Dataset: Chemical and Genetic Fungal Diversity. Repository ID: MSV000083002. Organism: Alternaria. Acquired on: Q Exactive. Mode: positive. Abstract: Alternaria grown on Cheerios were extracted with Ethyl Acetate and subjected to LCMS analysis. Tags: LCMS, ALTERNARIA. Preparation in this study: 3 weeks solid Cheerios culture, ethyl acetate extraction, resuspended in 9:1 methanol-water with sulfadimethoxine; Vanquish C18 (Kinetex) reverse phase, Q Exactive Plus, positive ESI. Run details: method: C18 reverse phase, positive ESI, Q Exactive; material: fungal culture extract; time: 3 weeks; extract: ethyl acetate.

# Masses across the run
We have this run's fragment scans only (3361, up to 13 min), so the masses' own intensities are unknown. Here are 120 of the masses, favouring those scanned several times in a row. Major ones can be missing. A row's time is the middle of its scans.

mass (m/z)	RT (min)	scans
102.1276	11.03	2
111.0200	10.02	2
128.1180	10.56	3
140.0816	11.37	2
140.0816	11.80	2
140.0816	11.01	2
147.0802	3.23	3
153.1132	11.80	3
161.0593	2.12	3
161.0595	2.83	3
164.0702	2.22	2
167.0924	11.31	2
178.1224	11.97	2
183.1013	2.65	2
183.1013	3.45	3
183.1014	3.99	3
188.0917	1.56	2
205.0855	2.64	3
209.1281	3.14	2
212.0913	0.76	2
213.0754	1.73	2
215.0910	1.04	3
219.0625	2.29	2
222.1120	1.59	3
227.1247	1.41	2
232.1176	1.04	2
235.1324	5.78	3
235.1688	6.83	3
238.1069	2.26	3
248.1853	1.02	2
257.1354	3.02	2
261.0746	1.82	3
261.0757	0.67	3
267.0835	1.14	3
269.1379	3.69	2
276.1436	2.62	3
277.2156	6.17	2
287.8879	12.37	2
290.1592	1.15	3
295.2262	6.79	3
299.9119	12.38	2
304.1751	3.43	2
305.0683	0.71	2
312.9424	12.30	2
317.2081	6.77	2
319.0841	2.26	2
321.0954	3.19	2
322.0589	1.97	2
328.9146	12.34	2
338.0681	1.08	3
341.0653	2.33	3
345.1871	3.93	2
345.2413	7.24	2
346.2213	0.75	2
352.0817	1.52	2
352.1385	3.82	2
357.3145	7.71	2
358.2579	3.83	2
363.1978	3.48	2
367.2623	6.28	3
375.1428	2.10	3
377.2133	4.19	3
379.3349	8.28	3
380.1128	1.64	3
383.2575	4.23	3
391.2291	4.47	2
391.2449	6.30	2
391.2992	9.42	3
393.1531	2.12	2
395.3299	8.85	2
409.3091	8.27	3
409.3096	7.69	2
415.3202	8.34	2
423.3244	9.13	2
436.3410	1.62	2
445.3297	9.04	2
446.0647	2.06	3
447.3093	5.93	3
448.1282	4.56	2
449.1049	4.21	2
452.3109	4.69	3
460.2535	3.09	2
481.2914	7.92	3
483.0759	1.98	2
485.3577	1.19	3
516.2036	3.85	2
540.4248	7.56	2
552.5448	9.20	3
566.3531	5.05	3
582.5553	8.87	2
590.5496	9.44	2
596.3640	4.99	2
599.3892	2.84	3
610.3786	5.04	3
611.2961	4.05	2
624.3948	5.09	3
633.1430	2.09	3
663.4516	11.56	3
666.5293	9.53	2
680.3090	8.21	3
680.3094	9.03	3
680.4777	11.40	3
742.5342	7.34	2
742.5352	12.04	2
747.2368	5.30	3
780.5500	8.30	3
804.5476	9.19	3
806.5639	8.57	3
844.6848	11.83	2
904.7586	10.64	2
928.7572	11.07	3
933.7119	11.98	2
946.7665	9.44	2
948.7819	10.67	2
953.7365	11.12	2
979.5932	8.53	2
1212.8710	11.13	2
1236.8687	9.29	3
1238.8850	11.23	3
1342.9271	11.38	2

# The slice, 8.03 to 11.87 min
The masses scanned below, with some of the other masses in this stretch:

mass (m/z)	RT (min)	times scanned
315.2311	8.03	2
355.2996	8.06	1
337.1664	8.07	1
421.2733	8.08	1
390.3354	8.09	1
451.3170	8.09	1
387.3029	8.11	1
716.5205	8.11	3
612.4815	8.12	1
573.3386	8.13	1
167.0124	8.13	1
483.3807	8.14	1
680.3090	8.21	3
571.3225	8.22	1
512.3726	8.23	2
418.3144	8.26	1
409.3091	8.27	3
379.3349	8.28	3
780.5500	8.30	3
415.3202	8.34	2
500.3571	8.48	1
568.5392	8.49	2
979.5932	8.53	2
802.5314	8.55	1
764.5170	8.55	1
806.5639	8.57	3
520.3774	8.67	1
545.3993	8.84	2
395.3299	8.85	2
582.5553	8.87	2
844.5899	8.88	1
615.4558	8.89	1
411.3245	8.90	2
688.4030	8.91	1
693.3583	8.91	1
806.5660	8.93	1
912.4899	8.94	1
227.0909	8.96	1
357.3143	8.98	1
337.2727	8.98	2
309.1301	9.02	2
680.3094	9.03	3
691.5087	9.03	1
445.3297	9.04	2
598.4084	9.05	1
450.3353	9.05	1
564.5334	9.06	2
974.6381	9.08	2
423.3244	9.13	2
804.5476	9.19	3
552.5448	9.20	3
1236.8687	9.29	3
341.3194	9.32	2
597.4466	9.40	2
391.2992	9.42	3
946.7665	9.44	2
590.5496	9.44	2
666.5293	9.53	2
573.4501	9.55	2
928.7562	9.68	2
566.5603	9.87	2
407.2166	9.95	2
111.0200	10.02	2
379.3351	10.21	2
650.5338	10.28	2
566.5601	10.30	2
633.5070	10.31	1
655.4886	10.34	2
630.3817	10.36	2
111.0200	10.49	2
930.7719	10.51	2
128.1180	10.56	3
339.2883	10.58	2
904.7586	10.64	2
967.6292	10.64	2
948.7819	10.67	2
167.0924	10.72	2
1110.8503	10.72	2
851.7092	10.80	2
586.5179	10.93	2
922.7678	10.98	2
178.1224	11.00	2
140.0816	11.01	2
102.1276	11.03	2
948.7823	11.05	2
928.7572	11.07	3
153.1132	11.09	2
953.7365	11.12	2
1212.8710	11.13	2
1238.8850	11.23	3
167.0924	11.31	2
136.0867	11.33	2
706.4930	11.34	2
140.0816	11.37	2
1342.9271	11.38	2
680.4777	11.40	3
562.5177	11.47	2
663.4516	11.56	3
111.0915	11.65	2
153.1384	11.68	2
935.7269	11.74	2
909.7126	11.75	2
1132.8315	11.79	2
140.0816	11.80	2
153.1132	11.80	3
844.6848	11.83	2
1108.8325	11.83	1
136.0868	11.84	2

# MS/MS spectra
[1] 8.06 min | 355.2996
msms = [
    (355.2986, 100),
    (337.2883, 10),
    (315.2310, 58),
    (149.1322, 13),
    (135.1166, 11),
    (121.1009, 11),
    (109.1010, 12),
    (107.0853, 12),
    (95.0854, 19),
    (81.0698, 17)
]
The ion is C25H39O+. (p = 0.99).
Assigned peaks: m/z 81.0698 C6H9+; m/z 95.0854 C7H11+; m/z 107.0853 C8H11+; m/z 109.1010 C8H13+; m/z 121.1009 C9H13+; m/z 135.1166 C10H15+; m/z 149.1322 C11H17+; m/z 337.2883 C25H37+ (H2O lost); m/z 355.2986 C25H39O+ (precursor)

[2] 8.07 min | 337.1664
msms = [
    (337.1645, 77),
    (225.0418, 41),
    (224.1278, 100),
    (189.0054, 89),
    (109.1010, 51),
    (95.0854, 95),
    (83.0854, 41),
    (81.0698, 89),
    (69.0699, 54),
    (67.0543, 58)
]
Reads as metal adduct ion. (p = 0.54)

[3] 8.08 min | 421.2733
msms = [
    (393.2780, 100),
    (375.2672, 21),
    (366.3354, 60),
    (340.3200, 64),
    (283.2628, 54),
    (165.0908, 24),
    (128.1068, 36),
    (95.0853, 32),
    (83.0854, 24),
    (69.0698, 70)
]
Ion formula probably C28H37O3+. (p = 0.56).
Assigned peaks: m/z 69.0698 C5H9+; m/z 83.0854 C6H11+; m/z 95.0853 C7H11+; m/z 165.0908 C10H13O2+; m/z 375.2672 C27H35O+ (CH2O2 lost); m/z 393.2780 C27H37O2+ (CO lost)

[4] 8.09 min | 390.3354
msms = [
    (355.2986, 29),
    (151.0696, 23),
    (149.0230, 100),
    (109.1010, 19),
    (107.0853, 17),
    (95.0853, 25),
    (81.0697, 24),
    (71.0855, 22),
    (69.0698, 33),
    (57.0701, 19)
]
Likely formula C25H40O2 ([M+NH4]+, ion C25H44NO2+). (p = 0.77).
Assigned peaks: m/z 57.0701 C4H9+; m/z 69.0698 C5H9+; m/z 71.0855 C5H11+; m/z 81.0697 C6H9+; m/z 95.0853 C7H11+; m/z 107.0853 C8H11+; m/z 109.1010 C8H13+; m/z 355.2986 C25H39O+ (H2O + NH3 lost)

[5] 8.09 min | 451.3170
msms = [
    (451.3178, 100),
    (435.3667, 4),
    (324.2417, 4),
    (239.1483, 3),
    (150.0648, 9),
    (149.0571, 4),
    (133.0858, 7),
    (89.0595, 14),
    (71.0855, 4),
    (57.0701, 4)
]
Likely formula C28H44O3 ([M+Na]+, ion C28H44NaO3+). (p = 0.78).
Assigned peaks: m/z 57.0701 C4H9+; m/z 71.0855 C5H11+; m/z 149.0571 C7H10NaO2+; m/z 324.2417 C21H33NaO+•; m/z 451.3178 C28H44NaO3+ (precursor)

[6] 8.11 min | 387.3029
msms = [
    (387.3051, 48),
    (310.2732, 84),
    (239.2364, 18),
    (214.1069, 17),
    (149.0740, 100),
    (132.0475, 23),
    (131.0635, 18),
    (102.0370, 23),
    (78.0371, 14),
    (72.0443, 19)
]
Likely formula C21H42N2O2S ([M+H]+, ion C21H43N2O2S+). (p = 0.81).
Assigned peaks: m/z 72.0443 C3H6NO+; m/z 78.0371 C2H8NS+; m/z 102.0370 C4H8NS+; m/z 131.0635 C5H11N2S+; m/z 132.0475 C5H10NOS+; m/z 149.0740 C5H13N2OS+; m/z 239.2364 C16H31O+; m/z 310.2732 C19H36NO2+ (C2H7NS lost); m/z 387.3051 C21H43N2O2S+ (precursor)
Structure candidates for C21H42N2O2S [M+H]+, most likely first: CCCCCCCCCCCCCCCC(=O)NCCC(=O)NCCS (in silico) 0.14; not listed 0.86

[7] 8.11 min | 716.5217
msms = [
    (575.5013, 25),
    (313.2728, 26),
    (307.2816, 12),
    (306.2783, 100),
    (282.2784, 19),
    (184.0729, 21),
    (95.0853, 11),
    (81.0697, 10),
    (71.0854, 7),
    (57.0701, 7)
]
Ion formula probably C39H75NO8P+. (p = 0.77).
Assigned peaks: m/z 57.0701 C4H9+; m/z 71.0854 C5H11+; m/z 81.0697 C6H9+; m/z 95.0853 C7H11+; m/z 184.0729 C5H15NO4P+; m/z 282.2784 C18H36NO+; m/z 306.2783 C20H36NO+; m/z 313.2728 C19H37O3+; m/z 575.5013 C37H67O4+

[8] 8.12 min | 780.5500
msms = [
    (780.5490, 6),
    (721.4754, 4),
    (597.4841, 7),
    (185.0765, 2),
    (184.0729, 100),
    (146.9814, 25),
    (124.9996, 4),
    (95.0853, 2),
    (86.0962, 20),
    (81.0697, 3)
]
Probably PC 36:5, C44H78NO8P, as [M+H]+. (p = 0.82).
Assigned peaks: m/z 86.0962 C5H12N+; m/z 124.9996 C2H6O4P+; m/z 184.0729 C5H15NO4P+; m/z 597.4841 C32H70O7P+; m/z 780.5490 C44H79NO8P+ (precursor)

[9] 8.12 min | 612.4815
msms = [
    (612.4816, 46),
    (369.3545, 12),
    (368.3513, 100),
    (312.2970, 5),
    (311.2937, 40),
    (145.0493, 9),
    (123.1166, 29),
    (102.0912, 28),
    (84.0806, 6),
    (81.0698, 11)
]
Ion formula probably C35H66NO7+. (p = 0.62).
Assigned peaks: m/z 81.0698 C6H9+; m/z 84.0806 C5H10N+; m/z 102.0912 C5H12NO+; m/z 123.1166 C9H15+; m/z 145.0493 C6H9O4+; m/z 311.2937 C20H39O2+; m/z 368.3513 C23H46NO2+; m/z 612.4816 C35H66NO7+ (precursor)
Structure candidates for C35H65NO7 [M+H]+, most likely first: CCCCCCCCCCCCCCCCCC(=O)OCCN1C(C)(C)CC(OC(=O)CCC(=O)OCCO)CC1(C)C (in silico) 0.20; not listed 0.80

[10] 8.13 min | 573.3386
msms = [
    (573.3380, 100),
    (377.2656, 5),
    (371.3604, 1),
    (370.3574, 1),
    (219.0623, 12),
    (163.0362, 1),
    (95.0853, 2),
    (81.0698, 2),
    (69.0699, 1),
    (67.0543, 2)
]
Likely formula C31H50O8 ([M+Na]+, ion C31H50NaO8+). (p = 0.84).
Assigned peaks: m/z 67.0543 C5H7+; m/z 69.0699 C5H9+; m/z 81.0698 C6H9+; m/z 95.0853 C7H11+; m/z 163.0362 C7H8NaO3+; m/z 219.0623 C10H12NaO4+; m/z 377.2656 C21H38NaO4+; m/z 573.3380 C31H50NaO8+ (precursor)

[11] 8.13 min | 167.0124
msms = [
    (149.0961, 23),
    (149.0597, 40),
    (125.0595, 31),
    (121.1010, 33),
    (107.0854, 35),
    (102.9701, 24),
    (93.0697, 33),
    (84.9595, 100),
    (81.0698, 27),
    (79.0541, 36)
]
Reads as inorganic or metal-containing ion. A better scan would help confirm this. (p = 0.78)

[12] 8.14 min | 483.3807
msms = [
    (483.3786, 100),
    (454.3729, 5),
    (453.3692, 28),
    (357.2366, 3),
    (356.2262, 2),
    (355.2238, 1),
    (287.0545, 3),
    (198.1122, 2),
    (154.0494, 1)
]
Ion formula probably C30H52NaO3+. A better scan would help confirm this. (p = 0.80).
Assigned peaks: m/z 453.3692 C29H50NaO2+ (CH2O lost); m/z 483.3786 C30H52NaO3+ (precursor)
Structure candidates for C30H52O3 [M+Na]+, most likely first: Protopanaxadiol, CC(C)=CCCC(C)(O)C1CCC2(C)C1C(O)CC1C3(C)CCC(O)C(C)(C)C3CCC12C 0.13; not listed 0.87

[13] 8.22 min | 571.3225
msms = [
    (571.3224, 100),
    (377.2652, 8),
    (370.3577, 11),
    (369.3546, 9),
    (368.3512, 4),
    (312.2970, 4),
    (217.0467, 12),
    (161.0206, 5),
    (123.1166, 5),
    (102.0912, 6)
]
Likely formula C31H48O8 ([M+Na]+, ion C31H48NaO8+). (p = 0.92).
Assigned peaks: m/z 123.1166 C9H15+; m/z 161.0206 C7H6NaO3+; m/z 217.0467 C10H10NaO4+; m/z 377.2652 C21H38NaO4+; m/z 571.3224 C31H48NaO8+ (precursor)

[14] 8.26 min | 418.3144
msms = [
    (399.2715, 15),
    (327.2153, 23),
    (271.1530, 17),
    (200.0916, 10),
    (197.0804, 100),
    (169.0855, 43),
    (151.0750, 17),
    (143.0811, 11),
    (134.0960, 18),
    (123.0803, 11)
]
Likely formula C22H40O6 ([M+NH4]+, ion C22H44NO6+). (p = 0.92).
Assigned peaks: m/z 123.0803 C8H11O+; m/z 151.0750 C9H11O2+; m/z 169.0855 C9H13O3+; m/z 197.0804 C10H13O4+; m/z 200.0916 C9H14NO4+

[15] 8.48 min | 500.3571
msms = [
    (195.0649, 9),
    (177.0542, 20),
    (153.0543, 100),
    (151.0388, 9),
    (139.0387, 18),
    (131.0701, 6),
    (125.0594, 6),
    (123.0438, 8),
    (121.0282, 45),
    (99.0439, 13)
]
Likely formula C27H46O7 ([M+NH4]+, ion C27H50NO7+). (p = 0.93).
Assigned peaks: m/z 99.0439 C5H7O2+; m/z 121.0282 C7H5O2+; m/z 123.0438 C7H7O2+; m/z 125.0594 C7H9O2+; m/z 131.0701 C6H11O3+; m/z 139.0387 C7H7O3+; m/z 151.0388 C8H7O3+; m/z 153.0543 C8H9O3+; m/z 177.0542 C10H9O3+; m/z 195.0649 C10H11O4+

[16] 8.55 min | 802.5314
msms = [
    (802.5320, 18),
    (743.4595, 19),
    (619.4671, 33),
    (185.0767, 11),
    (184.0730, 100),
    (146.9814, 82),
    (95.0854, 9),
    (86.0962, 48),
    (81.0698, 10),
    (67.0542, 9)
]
The ion is C44H78NNaO8P+. (p = 0.97). Class: Glycerophospholipids.
Assigned peaks: m/z 67.0542 C5H7+; m/z 81.0698 C6H9+; m/z 86.0962 C5H12N+; m/z 95.0854 C7H11+; m/z 146.9814 C2H5NaO4P+; m/z 743.4595 C41H69NaO8P+ (C3H9N lost); m/z 802.5320 C44H78NNaO8P+ (precursor)

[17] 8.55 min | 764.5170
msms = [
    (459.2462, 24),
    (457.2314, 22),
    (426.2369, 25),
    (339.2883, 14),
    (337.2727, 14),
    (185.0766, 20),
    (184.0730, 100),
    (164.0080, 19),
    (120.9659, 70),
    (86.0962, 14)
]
The ion is C41H76NNaO8P+. (p = 0.91). Class: Glycerophospholipids. This ion alone may not settle the call.
Assigned peaks: m/z 86.0962 C5H12N+; m/z 164.0080 C2H8NNaO4P+; m/z 337.2727 C21H37O3+; m/z 339.2883 C21H39O3+; m/z 426.2369 C20H38NNaO5P+; m/z 457.2314 C21H39NaO7P+; m/z 459.2462 C21H41NaO7P+

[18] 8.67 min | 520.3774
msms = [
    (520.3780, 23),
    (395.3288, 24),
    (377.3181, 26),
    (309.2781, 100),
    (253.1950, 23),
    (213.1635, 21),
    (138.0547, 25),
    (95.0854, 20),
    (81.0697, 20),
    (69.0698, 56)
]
Level 4: C34H50NO3+.
Assigned peaks: m/z 69.0698 C5H9+; m/z 81.0697 C6H9+; m/z 95.0854 C7H11+; m/z 138.0547 C7H8NO2+; m/z 213.1635 C16H21+; m/z 253.1950 C19H25+; m/z 309.2781 C20H37O2+; m/z 395.3288 C28H43O+; m/z 520.3780 C34H50NO3+ (precursor)

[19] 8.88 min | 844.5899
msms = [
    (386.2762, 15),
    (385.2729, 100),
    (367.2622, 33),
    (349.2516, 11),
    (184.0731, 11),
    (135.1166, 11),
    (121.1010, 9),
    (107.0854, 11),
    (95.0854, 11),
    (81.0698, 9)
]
Ion formula probably C46H89KNNaO6P+. This ion alone may not settle the call. (p = 0.64).
Assigned peaks: m/z 81.0698 C6H9+; m/z 95.0854 C7H11+; m/z 107.0854 C8H11+; m/z 121.1010 C9H13+; m/z 135.1166 C10H15+; m/z 349.2516 C25H33O+; m/z 367.2622 C25H35O2+; m/z 385.2729 C25H37O3+

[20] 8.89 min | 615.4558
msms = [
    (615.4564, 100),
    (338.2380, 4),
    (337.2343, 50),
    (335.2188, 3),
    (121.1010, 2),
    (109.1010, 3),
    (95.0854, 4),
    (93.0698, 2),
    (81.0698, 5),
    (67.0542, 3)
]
Likely formula C36H64O6 ([M+Na]+, ion C36H64NaO6+). A better scan would help confirm this. (p = 0.75).
Assigned peaks: m/z 67.0542 C5H7+; m/z 81.0698 C6H9+; m/z 93.0698 C7H9+; m/z 95.0854 C7H11+; m/z 109.1010 C8H13+; m/z 121.1010 C9H13+; m/z 335.2188 C18H32NaO4+; m/z 337.2343 C18H34NaO4+; m/z 615.4564 C36H64NaO6+ (precursor)

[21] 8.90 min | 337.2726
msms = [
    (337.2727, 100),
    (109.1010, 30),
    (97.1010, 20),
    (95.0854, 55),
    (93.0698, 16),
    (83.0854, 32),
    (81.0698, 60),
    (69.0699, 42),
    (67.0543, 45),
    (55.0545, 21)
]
Tentatively the lipid MG 18:2 (C21H38O4, [M+H-H2O]+). (p = 0.70).
Assigned peaks: m/z 55.0545 C4H7+; m/z 67.0543 C5H7+; m/z 69.0699 C5H9+; m/z 81.0698 C6H9+; m/z 83.0854 C6H11+; m/z 93.0698 C7H9+; m/z 95.0854 C7H11+; m/z 97.1010 C7H13+; m/z 109.1010 C8H13+; m/z 337.2727 C21H37O3+ (precursor)

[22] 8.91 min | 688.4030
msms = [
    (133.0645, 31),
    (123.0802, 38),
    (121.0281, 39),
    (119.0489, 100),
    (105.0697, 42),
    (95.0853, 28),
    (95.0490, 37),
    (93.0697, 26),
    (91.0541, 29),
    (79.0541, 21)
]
Fragments with one fitting formula: 123.0802 C8H11O+, 105.0697 C8H9+, 95.0853 C7H11+, 95.0490 C6H7O+, 93.0697 C7H9+, 91.0541 C7H7+, 79.0541 C6H7+. Formula candidates: C38H58NO10+ 0.39.

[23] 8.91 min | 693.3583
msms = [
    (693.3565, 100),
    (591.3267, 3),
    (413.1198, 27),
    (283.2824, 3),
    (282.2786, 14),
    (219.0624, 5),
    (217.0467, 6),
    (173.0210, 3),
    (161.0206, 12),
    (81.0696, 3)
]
Fragments with one fitting formula: 81.0696 C6H9+.

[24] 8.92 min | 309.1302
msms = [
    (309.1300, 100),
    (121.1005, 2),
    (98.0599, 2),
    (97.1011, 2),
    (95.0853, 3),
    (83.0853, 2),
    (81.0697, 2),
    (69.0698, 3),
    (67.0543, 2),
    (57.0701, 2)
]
Likely formula C14H22O6 ([M+Na]+, ion C14H22NaO6+). (p = 0.73).
Assigned peaks: m/z 57.0701 C4H9+; m/z 67.0543 C5H7+; m/z 69.0698 C5H9+; m/z 81.0697 C6H9+; m/z 83.0853 C6H11+; m/z 95.0853 C7H11+; m/z 97.1011 C7H13+; m/z 121.1005 C9H13+; m/z 309.1300 C14H22NaO6+ (precursor)

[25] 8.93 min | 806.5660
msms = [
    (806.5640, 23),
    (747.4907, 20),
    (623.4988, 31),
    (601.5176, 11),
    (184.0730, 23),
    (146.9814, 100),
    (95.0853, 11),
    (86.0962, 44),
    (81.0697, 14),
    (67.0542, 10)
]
Likely formula C44H82NO8P ([M+Na]+, ion C44H82NNaO8P+). (p = 0.84). Class: Glycerophospholipids.
Assigned peaks: m/z 67.0542 C5H7+; m/z 81.0697 C6H9+; m/z 86.0962 C5H12N+; m/z 95.0853 C7H11+; m/z 146.9814 C2H5NaO4P+; m/z 747.4907 C41H73NaO8P+ (C3H9N lost); m/z 806.5640 C44H82NNaO8P+ (precursor)

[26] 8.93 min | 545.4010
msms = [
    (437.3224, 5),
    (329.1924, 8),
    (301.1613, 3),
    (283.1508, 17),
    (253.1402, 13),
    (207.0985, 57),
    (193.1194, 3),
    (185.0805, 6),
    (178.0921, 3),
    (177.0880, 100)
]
Ion formula probably C28H58NaO8+. This ion alone may not settle the call. (p = 0.58).
Assigned peaks: m/z 185.0805 C9H13O4+; m/z 329.1924 C15H30NaO6+

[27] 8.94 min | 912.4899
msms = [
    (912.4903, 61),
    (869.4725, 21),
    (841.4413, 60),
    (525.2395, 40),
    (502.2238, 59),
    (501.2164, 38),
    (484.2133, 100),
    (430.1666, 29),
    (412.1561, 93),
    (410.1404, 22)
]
No annotation.

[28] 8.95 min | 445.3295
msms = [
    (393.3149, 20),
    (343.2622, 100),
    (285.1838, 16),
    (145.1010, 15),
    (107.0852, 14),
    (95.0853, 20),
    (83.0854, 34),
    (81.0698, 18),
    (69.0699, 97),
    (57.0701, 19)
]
Likely formula C28H44O4 ([M+H]+, ion C28H45O4+). (p = 0.82).
Assigned peaks: m/z 57.0701 C4H9+; m/z 69.0699 C5H9+; m/z 81.0698 C6H9+; m/z 83.0854 C6H11+; m/z 95.0853 C7H11+; m/z 107.0852 C8H11+; m/z 145.1010 C11H13+; m/z 285.1838 C19H25O2+; m/z 343.2622 C23H35O2+

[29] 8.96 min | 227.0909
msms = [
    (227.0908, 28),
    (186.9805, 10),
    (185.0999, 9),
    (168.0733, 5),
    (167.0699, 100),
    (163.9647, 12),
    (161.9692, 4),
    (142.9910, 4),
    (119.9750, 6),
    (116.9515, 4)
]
Likely formula C11H14O5 ([M+H]+, ion C11H15O5+). (p = 0.80).
Assigned peaks: m/z 167.0699 C9H11O3+ (C2H4O2 lost); m/z 227.0908 C11H15O5+ (precursor)

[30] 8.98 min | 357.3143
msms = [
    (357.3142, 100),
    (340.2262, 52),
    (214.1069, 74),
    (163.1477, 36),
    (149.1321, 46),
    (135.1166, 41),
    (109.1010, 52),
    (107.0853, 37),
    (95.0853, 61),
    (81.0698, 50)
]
Likely formula C25H40O ([M+H]+, ion C25H41O+). (p = 0.74).
Assigned peaks: m/z 81.0698 C6H9+; m/z 95.0853 C7H11+; m/z 107.0853 C8H11+; m/z 109.1010 C8H13+; m/z 135.1166 C10H15+; m/z 149.1321 C11H17+; m/z 163.1477 C12H19+; m/z 357.3142 C25H41O+ (precursor)

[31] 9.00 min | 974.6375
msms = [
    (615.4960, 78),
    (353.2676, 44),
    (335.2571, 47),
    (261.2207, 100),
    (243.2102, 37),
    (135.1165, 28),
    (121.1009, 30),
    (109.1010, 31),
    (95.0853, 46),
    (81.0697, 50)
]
Fragments with one fitting formula: 135.1165 C10H15+, 121.1009 C9H13+, 109.1010 C8H13+, 95.0853 C7H11+, 81.0697 C6H9+.

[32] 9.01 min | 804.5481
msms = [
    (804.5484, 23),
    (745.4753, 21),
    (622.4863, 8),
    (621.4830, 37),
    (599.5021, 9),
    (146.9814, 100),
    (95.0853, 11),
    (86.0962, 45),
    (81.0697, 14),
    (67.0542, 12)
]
Tentatively the lipid PC 36:4 (C44H80NO8P, [M+Na]+). (p = 0.60).
Assigned peaks: m/z 67.0542 C5H7+; m/z 81.0697 C6H9+; m/z 86.0962 C5H12N+; m/z 95.0853 C7H11+; m/z 146.9814 C2H5NaO4P+; m/z 745.4753 C41H71NaO8P+ (C3H9N lost); m/z 804.5484 C44H80NNaO8P+ (precursor)

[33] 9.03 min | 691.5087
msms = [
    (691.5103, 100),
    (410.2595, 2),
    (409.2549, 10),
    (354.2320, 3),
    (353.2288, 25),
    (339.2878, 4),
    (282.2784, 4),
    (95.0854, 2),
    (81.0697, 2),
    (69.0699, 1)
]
Ion formula probably C36H71N2O10+. This ion alone may not settle the call. (p = 0.59).
Assigned peaks: m/z 69.0699 C5H9+; m/z 81.0697 C6H9+; m/z 95.0854 C7H11+; m/z 282.2784 C18H36NO+; m/z 339.2878 C21H39O3+; m/z 353.2288 C15H33N2O7+; m/z 409.2549 C18H37N2O8+; m/z 691.5103 C36H71N2O10+ (precursor)

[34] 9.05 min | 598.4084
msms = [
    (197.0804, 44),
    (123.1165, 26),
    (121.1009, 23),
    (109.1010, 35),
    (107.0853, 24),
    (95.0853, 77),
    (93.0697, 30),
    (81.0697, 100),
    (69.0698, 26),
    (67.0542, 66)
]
Likely formula C36H52O6 ([M+NH4]+, ion C36H56NO6+). A better scan would help confirm this. (p = 0.82).
Assigned peaks: m/z 67.0542 C5H7+; m/z 69.0698 C5H9+; m/z 81.0697 C6H9+; m/z 93.0697 C7H9+; m/z 95.0853 C7H11+; m/z 107.0853 C8H11+; m/z 109.1010 C8H13+; m/z 121.1009 C9H13+; m/z 123.1165 C9H15+; m/z 197.0804 C10H13O4+

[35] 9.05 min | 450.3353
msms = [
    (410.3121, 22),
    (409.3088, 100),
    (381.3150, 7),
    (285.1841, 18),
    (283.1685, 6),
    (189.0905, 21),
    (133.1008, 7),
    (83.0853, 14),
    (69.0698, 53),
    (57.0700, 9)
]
Formula candidates: C30H44NO2+ 0.83. Assuming C30H44NO2+: fragment formulas: 409.3088 C28H41O2+, 381.3150 C27H41O+, 285.1841 C19H25O2+, 283.1685 C19H23O2+, 189.0905 C12H13O2+, 133.1008 C10H13+, 83.0853 C6H11+, 69.0698 C5H9+, 57.0700 C4H9+.

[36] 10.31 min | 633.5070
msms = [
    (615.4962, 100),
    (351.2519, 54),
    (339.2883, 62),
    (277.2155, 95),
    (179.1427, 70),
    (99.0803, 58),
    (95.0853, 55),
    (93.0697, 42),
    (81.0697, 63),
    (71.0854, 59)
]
The ion is C39H69O6+. (p = 0.99). Class: Glycerolipids.
Assigned peaks: m/z 71.0854 C5H11+; m/z 81.0697 C6H9+; m/z 93.0697 C7H9+; m/z 95.0853 C7H11+; m/z 99.0803 C6H11O+; m/z 179.1427 C12H19O+; m/z 277.2155 C18H29O2+; m/z 339.2883 C21H39O3+; m/z 351.2519 C21H35O4+; m/z 615.4962 C39H67O5+ (H2O lost)

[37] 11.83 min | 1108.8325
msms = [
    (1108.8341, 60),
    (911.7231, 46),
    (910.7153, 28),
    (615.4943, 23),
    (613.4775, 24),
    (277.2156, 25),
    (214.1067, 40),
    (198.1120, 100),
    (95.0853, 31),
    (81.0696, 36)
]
Fragments with one fitting formula: 95.0853 C7H11+, 81.0696 C6H9+.

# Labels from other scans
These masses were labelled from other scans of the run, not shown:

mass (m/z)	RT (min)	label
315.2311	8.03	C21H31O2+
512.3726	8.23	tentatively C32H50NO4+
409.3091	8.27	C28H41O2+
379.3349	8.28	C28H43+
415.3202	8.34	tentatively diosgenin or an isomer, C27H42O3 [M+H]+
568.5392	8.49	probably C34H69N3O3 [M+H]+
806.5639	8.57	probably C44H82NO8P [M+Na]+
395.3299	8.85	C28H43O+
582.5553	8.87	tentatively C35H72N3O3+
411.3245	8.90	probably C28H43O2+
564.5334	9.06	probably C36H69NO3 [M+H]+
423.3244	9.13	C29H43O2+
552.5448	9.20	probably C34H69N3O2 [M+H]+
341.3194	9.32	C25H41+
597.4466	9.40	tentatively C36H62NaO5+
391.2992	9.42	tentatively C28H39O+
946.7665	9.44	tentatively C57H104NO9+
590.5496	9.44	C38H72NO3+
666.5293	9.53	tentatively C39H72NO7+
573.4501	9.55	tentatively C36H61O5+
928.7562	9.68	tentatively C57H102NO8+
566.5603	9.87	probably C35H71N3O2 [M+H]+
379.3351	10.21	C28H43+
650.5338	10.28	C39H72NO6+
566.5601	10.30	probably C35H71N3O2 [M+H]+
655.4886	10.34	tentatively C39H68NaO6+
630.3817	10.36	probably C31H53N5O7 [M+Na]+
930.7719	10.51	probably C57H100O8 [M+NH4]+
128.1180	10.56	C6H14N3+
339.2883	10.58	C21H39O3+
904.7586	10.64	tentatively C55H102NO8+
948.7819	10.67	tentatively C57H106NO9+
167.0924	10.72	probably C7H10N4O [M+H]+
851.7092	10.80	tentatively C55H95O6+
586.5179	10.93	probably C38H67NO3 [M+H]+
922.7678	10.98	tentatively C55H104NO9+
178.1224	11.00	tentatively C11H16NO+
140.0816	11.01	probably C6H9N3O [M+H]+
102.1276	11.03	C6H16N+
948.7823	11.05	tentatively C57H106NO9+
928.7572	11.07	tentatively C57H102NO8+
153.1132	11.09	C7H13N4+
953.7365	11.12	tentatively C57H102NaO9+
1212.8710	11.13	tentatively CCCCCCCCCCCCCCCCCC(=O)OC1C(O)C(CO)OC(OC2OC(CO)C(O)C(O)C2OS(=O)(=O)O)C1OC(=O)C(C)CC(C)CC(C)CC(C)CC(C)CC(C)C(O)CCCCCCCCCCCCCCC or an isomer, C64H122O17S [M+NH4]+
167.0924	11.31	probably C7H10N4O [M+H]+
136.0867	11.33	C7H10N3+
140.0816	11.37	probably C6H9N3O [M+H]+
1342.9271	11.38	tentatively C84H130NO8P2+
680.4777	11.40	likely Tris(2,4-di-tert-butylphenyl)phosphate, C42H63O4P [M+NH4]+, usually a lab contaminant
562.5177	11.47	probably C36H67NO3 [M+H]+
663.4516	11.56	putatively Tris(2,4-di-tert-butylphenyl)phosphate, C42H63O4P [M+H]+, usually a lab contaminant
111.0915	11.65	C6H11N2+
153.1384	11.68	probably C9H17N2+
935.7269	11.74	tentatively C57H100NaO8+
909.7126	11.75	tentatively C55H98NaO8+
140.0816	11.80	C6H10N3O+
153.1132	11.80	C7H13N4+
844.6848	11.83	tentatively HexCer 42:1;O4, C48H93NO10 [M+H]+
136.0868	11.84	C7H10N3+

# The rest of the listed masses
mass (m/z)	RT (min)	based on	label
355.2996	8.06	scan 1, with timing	probably [M+H-H2O]+ of the molecule that gives 390.3354 (C25H40O2)
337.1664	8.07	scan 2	probably a metal adduct ion
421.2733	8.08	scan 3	tentatively C28H37O3+
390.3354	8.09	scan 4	probably C25H40O2 [M+NH4]+
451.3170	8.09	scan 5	probably C28H44O3 [M+Na]+
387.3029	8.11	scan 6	probably C21H42N2O2S [M+H]+
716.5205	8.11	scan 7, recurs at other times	tentatively C39H75NO8P+ (perhaps background, or a peak's tail)
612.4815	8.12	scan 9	tentatively C35H66NO7+
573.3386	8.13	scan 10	probably C31H50O8 [M+Na]+
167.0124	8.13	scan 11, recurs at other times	probably an inorganic or metal-containing ion (perhaps background, or a peak's tail)
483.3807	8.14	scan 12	tentatively C30H52NaO3+
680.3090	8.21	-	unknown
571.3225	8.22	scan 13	probably C31H48O8 [M+Na]+
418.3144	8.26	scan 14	probably C22H40O6 [M+NH4]+
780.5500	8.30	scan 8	likely PC 36:5, C44H78NO8P [M+H]+
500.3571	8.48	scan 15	probably C27H46O7 [M+NH4]+
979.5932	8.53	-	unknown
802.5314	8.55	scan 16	C44H78NNaO8P+
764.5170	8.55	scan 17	probably C41H76NNaO8P+
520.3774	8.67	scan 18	C34H50NO3+
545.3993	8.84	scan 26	tentatively C28H58NaO8+
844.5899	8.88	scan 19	tentatively C46H89KNNaO6P+
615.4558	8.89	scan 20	probably C36H64O6 [M+Na]+
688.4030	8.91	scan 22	unknown
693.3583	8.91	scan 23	unknown
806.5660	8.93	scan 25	probably C44H82NO8P [M+Na]+
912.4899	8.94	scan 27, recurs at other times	unknown (perhaps background, or a peak's tail)
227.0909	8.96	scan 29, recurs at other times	probably C11H14O5 [M+H]+ (perhaps background, or a peak's tail)
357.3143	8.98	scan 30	probably C25H40O [M+H]+
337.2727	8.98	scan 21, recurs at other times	tentatively MG 18:2, C21H38O4 [M+H-H2O]+ (perhaps background, or a peak's tail)
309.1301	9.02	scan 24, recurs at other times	probably C14H22O6 [M+Na]+ (perhaps background, or a peak's tail)
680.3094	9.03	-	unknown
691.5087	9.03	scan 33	tentatively C36H71N2O10+
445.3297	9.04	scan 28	probably C28H44O4 [M+H]+
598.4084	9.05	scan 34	probably C36H52O6 [M+NH4]+
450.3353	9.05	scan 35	unknown
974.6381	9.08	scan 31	unknown
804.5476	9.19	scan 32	tentatively PC 36:4, C44H80NO8P [M+Na]+
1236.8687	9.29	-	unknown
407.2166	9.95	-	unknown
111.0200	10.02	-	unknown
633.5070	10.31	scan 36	C39H69O6+
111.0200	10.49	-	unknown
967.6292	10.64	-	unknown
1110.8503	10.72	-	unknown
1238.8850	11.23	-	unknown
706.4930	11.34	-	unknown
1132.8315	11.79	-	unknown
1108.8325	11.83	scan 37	unknown

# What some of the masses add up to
- At 8.09 min, 2 masses probably come from one molecule, C25H40O2: 390.3354 [M+NH4]+ and 355.2996 [M+H-H2O]+.